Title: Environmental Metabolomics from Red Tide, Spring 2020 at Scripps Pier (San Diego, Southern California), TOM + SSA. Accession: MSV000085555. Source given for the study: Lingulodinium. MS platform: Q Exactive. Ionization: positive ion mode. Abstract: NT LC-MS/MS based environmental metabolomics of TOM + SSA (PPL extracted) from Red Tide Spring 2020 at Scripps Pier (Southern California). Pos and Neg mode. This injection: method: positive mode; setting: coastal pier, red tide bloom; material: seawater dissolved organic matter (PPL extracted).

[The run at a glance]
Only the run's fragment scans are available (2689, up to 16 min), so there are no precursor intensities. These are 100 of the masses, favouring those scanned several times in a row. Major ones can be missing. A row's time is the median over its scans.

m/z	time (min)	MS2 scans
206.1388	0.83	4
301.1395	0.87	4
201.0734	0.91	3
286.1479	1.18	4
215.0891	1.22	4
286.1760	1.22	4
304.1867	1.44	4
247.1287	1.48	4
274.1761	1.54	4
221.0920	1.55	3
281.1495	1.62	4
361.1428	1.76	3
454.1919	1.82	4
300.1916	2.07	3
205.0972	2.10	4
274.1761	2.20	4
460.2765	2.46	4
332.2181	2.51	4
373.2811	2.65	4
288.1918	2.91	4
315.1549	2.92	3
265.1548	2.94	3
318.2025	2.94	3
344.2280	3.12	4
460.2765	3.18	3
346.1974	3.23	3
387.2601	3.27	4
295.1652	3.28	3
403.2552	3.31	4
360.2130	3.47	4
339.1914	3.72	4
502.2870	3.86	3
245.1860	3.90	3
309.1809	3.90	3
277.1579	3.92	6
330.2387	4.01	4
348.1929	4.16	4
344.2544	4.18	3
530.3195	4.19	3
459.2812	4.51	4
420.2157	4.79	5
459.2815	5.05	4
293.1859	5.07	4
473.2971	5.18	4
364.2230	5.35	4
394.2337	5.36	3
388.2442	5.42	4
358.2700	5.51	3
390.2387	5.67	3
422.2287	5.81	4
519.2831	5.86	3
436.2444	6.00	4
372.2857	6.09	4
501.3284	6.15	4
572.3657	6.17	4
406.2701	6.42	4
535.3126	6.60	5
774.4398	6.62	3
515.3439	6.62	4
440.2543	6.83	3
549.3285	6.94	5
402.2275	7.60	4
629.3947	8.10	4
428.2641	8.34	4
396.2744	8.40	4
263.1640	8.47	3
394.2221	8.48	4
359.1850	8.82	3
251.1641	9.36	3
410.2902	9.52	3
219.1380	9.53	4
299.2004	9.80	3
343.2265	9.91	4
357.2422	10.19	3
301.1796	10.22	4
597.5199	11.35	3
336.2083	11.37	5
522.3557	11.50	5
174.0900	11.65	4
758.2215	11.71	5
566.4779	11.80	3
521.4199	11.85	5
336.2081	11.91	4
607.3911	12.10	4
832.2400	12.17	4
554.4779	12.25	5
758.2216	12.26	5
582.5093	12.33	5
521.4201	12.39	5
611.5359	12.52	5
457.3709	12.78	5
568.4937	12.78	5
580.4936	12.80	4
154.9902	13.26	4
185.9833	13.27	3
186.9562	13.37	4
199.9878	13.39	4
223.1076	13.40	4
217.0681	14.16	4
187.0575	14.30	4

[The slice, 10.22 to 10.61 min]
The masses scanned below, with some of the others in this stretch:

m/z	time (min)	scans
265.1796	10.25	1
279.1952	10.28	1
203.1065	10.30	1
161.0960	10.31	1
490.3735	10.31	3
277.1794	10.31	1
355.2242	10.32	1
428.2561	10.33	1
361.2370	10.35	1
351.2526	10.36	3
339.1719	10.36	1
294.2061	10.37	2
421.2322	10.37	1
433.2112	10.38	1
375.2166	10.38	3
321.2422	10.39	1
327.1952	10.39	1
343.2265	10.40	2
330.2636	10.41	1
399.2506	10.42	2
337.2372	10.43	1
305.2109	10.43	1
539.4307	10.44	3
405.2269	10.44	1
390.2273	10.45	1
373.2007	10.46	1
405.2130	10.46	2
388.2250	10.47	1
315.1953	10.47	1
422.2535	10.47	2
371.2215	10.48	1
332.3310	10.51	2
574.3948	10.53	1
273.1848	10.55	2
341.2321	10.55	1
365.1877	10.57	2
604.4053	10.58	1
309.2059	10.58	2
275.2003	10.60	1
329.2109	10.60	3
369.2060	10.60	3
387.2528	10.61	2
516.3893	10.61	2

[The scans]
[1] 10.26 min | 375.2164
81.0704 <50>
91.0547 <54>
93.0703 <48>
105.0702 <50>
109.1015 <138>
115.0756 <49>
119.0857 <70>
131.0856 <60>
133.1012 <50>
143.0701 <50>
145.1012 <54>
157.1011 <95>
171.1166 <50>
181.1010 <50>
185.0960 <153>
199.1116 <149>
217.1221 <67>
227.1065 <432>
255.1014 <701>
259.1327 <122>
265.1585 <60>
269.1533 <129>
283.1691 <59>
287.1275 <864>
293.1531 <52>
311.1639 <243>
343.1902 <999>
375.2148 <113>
Losses from the precursor: CH4O to 343.1902. Likely formula C22H30O5 ([M+H]+, ion C22H31O5+).

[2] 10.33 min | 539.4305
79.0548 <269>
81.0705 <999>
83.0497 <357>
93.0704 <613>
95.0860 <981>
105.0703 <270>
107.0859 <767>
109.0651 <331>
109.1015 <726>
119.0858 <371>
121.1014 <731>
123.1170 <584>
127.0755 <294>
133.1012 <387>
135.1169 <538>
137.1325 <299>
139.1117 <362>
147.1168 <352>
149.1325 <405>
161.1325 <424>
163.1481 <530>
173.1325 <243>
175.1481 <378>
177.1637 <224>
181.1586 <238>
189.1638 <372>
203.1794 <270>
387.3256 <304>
C32H59O6+ fits the precursor's mass; [M+H]+ of C32H58O6. Structure not assigned.

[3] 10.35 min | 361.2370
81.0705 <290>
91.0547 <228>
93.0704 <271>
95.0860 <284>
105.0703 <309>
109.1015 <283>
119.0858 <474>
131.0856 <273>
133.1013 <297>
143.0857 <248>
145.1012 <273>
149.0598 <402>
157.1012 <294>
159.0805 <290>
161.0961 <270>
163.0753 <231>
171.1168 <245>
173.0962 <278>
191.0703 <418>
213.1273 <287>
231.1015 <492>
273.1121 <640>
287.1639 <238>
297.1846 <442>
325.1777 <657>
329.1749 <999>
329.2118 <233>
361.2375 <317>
Losses from the precursor: CH4O to 329.2118. Ion formula C22H33O4+; adduct and structure open.

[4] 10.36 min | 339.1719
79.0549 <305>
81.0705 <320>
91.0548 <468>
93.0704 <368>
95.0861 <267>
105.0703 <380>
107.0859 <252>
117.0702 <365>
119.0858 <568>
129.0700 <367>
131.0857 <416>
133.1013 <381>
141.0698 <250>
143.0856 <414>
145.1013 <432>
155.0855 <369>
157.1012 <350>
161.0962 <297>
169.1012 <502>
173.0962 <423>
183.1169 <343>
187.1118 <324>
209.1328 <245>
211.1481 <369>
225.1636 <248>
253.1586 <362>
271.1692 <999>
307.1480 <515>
Low-mass fragments fit 169.1012 C13H13+, 145.1013 C11H13+, 131.0857 C10H11+, 119.0858 C9H11+, 91.0548 C7H7+. Commonly read as 91.0548 (benzyl or tropylium), though other structures fit.

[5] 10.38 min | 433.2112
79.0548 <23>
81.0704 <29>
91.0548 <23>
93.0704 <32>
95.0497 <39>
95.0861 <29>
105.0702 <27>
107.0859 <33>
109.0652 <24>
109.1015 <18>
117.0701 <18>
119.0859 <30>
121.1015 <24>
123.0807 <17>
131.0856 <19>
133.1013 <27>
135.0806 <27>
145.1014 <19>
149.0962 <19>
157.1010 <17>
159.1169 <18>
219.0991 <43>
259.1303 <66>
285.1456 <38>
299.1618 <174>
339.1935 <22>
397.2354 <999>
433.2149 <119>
Losses from the precursor: HCl to 397.2354. Likely formula C23H35ClO4 ([M+Na]+, ion C23H35ClNaO4+).

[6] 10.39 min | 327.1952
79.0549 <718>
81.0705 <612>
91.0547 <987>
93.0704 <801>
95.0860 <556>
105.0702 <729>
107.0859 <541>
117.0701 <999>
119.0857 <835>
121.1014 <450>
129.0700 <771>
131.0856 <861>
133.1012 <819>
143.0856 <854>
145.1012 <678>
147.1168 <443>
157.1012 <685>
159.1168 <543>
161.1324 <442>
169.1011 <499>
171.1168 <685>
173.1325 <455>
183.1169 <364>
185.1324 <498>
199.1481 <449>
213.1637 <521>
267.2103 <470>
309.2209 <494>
Fragments: 143.0856 C11H11+, 131.0856 C10H11+, 117.0701 C9H9+, 91.0547 C7H7+. Ion formula C21H27O3+; adduct and structure open.

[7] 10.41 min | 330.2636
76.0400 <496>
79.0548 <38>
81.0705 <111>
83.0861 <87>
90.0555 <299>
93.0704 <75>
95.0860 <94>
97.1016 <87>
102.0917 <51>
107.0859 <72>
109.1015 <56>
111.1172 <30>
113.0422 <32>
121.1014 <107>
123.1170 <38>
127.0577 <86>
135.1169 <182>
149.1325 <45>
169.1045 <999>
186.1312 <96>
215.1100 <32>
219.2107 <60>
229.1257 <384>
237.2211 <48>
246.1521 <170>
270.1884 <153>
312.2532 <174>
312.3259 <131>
Losses from the precursor: H2O to 312.2532. Fragment formulas: 312.2532 C18H34NO3+, 135.1169 C10H15+, 121.1014 C9H13+, 95.0860 C7H11+, 83.0861 C6H11+, 81.0705 C6H9+. Ion formula probably C18H36NO4+. Much of the strong signal is not assigned to this ion.

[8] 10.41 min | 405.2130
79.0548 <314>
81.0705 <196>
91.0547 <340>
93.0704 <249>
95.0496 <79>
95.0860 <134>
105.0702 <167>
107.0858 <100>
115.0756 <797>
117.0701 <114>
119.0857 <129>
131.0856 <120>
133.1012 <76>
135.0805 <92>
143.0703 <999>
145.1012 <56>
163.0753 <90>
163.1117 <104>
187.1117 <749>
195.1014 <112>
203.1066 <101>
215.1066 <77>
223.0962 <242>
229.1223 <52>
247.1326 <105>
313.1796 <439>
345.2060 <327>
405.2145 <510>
Low-mass fragments fit 143.0703 C7H11O3+, 115.0756 C6H11O2+, 93.0704 C7H9+, 91.0547 C7H7+, 79.0548 C6H7+. Commonly read as 91.0547 (benzyl or tropylium), though other structures fit. Ranked ion formulas (unconfirmed): C20H29N4O5+ 0.45.

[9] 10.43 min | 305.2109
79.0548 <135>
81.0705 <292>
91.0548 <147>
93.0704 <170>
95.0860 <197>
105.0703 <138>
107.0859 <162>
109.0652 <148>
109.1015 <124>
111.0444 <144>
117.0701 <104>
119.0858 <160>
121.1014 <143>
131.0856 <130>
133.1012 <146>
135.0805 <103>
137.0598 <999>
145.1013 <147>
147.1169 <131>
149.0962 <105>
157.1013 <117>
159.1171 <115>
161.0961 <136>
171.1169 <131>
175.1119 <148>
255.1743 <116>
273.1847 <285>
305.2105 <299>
Level 3: related to the [M+H]+ ion of Norethandrolone, CCC1(O)CCC2C3CCC4=CC(=O)CCC4C3CCC21C, with +O -CH2 (+1.9793 Da). 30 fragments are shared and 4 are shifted. Likely C19H28O3, observed as [M+H]+. Treat the relationship as a lead only.

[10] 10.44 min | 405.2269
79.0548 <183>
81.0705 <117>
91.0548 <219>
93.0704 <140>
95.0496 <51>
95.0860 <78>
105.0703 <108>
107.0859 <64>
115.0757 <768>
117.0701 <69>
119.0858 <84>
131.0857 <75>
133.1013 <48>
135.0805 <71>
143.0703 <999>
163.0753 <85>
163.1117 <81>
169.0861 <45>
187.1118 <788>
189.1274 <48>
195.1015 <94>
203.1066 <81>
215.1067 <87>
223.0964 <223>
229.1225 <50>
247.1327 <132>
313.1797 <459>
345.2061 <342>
Assigned product ions: 313.1797 C20H25O3+, 187.1118 C13H15O+, 143.0703 C7H11O3+, 115.0757 C6H11O2+. Ion formula C23H33O6+; adduct and structure open.

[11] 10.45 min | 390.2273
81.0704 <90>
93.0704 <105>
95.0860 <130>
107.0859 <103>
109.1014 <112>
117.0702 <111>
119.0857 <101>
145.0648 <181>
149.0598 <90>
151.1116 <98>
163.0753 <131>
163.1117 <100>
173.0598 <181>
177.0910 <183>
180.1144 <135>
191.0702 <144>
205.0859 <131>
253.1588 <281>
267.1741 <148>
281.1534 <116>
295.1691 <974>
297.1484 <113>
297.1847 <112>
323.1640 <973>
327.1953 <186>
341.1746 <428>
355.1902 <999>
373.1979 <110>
Ion formula C22H32NO5+; adduct and structure open.

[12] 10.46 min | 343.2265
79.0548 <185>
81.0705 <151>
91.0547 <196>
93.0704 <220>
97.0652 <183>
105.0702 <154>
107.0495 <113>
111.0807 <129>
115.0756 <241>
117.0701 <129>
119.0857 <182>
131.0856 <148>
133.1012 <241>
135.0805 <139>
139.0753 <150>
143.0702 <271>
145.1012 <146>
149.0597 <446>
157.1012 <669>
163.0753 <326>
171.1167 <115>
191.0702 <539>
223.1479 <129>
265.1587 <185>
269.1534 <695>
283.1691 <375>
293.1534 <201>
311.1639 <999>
Ion formula C22H31O3+; adduct and structure open.

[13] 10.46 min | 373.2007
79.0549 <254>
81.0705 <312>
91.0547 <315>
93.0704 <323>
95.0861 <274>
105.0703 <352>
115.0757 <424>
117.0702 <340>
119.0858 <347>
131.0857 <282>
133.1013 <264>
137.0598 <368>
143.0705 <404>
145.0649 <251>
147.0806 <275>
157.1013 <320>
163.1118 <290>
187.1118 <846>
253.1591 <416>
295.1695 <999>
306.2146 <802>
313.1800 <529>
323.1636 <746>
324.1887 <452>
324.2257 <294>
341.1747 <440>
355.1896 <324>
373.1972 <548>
Losses from the precursor: H2O to 355.1896, CH4O to 341.1747, C2H4O2 to 313.1800. Low-mass fragments fit 143.0705 C7H11O3+, 119.0858 C9H11+, 117.0702 C9H9+, 115.0757 C6H11O2+, 105.0703 C8H9+.

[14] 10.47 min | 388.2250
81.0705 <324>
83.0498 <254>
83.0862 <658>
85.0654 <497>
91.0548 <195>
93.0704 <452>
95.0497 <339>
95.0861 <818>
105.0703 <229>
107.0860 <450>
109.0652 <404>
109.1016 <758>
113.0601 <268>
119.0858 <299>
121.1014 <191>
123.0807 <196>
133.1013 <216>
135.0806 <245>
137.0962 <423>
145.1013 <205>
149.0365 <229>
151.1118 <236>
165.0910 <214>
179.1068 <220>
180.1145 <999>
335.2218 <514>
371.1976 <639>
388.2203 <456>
Low-mass fragments fit 109.1016 C8H13+, 107.0860 C8H11+, 95.0861 C7H11+, 93.0704 C7H9+, 85.0654 C5H9O+.

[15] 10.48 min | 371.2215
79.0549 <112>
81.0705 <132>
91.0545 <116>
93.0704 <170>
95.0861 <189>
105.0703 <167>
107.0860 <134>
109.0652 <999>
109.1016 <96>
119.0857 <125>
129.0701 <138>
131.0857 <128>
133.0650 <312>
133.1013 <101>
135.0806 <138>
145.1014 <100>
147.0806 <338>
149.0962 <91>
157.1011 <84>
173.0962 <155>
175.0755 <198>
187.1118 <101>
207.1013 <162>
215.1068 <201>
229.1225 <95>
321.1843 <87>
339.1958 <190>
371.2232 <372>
Assigned product ions: 339.1958 C22H27O3+, 215.1068 C14H15O2+, 175.0755 C11H11O2+, 147.0806 C10H11O+, 133.0650 C9H9O+, 109.0652 C7H9O+. Ion formula C23H31O4+; adduct and structure open.

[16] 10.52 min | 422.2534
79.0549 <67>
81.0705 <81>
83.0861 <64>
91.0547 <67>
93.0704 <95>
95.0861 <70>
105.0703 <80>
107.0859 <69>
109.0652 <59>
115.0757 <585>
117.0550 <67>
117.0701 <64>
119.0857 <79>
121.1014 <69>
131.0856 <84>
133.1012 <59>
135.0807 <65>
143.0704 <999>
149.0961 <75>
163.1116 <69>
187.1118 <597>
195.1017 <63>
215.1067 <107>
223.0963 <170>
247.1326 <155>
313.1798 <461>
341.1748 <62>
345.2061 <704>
Assigned product ions: 345.2061 C21H29O4+, 187.1118 C13H15O+, 143.0704 C7H11O3+, 115.0757 C6H11O2+. Likely formula C23H32O6 ([M+NH4]+, ion C23H36NO6+).

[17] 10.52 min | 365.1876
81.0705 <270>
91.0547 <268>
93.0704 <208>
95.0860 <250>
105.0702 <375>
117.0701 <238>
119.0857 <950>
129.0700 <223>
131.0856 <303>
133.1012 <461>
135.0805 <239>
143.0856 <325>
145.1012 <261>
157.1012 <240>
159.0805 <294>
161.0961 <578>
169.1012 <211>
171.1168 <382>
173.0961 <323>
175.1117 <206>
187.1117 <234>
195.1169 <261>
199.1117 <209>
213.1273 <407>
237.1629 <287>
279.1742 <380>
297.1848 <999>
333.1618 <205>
Losses from the precursor: CH4O to 333.1618. Low-mass fragments fit 171.1168 C13H15+, 143.0856 C11H11+, 133.1012 C10H13+, 119.0857 C9H11+, 105.0702 C8H9+. Ranked ion formulas (unconfirmed): C20H30O4P+ 0.33.

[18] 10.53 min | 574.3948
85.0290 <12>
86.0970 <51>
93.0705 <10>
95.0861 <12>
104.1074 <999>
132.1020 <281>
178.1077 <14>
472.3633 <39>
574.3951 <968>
Ranked ion formulas (unconfirmed): C30H56NO9+ 0.85. If C30H56NO9+: peaks explained: 132.1020 C6H14NO2+, 104.1074 C5H14NO+.

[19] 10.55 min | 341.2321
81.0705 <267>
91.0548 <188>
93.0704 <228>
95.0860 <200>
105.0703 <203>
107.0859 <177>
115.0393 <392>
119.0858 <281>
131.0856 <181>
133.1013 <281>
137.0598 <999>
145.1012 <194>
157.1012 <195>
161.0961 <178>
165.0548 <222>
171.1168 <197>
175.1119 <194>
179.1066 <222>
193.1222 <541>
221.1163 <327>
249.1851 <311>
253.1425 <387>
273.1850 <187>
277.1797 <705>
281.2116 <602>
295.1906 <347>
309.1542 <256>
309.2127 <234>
Losses from the precursor: C2H6O to 295.1906, C2H4O2 to 281.2116. Peaks explained: 277.1797 C17H25O3+, 137.0598 C8H9O2+. Likely formula C19H32O5 ([M+H]+, ion C19H33O5+).

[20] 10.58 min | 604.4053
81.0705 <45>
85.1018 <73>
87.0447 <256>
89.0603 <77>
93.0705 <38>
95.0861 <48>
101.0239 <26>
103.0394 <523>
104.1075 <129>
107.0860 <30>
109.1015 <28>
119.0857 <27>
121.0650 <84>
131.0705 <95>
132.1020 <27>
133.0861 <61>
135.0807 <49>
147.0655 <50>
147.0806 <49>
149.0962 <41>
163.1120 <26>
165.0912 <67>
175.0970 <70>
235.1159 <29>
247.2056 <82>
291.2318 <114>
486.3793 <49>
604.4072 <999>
Ion formula C31H58NO10+; adduct and structure open. Class: Phenol ethers.

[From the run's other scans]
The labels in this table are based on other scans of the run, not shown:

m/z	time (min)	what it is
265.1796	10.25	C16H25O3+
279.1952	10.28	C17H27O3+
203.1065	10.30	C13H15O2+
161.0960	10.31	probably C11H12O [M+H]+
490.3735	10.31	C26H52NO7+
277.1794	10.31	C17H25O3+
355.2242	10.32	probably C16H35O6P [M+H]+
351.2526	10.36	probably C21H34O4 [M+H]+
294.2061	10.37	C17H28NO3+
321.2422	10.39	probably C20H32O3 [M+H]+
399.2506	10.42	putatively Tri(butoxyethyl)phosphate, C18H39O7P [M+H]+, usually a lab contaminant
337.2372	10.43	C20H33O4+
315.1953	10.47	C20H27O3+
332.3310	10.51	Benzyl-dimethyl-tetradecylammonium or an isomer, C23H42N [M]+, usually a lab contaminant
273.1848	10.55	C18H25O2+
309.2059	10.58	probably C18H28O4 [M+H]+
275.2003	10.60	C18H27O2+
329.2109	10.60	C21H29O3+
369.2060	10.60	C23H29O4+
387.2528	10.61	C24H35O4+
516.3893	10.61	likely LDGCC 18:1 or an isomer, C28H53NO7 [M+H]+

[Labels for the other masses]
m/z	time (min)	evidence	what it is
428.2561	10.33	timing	probably [M+NH4]+ of the molecule that gives 433.2112 (C23H35ClO4)
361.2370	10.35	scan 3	C22H33O4+
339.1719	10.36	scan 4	not assigned
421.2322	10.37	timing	probably [M+Na]+ of the molecule that gives 399.2506 (putatively Tri(butoxyethyl)phosphate), usually a lab contaminant
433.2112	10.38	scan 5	probably C23H35ClO4 [M+Na]+
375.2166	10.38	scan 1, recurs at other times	probably C22H30O5 [M+H]+ (perhaps background, or a peak's tail)
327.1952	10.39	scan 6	C21H27O3+
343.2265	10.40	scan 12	C22H31O3+
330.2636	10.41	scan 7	tentatively C18H36NO4+ (the spectrum may be mixed)
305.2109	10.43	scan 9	probably C19H28O3 [M+H]+
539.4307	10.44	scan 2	probably C32H58O6 [M+H]+
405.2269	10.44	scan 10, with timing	probably [M+H]+ of the molecule that gives 422.2535 (C23H32O6)
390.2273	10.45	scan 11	C22H32NO5+
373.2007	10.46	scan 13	not assigned
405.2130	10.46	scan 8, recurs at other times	not assigned (perhaps background, or a peak's tail)
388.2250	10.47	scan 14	not assigned
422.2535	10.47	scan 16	probably C23H32O6 [M+NH4]+
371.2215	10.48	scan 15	C23H31O4+
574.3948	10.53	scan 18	not assigned
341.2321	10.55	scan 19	probably C19H32O5 [M+H]+
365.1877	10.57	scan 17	not assigned
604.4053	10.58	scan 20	C31H58NO10+

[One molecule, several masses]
- At 10.38 min, 2 masses probably come from one molecule, C23H35ClO4: 433.2112 [M+Na]+ and 428.2561 [M+NH4]+.
- At 10.42 min, 2 masses probably come from one molecule, putatively Tri(butoxyethyl)phosphate (C18H39O7P), usually a lab contaminant: 399.2506 [M+H]+ and 421.2322 [M+Na]+.
- At 10.47 min, 2 masses probably come from one molecule, C23H32O6: 422.2535 [M+NH4]+ and 405.2269 [M+H]+.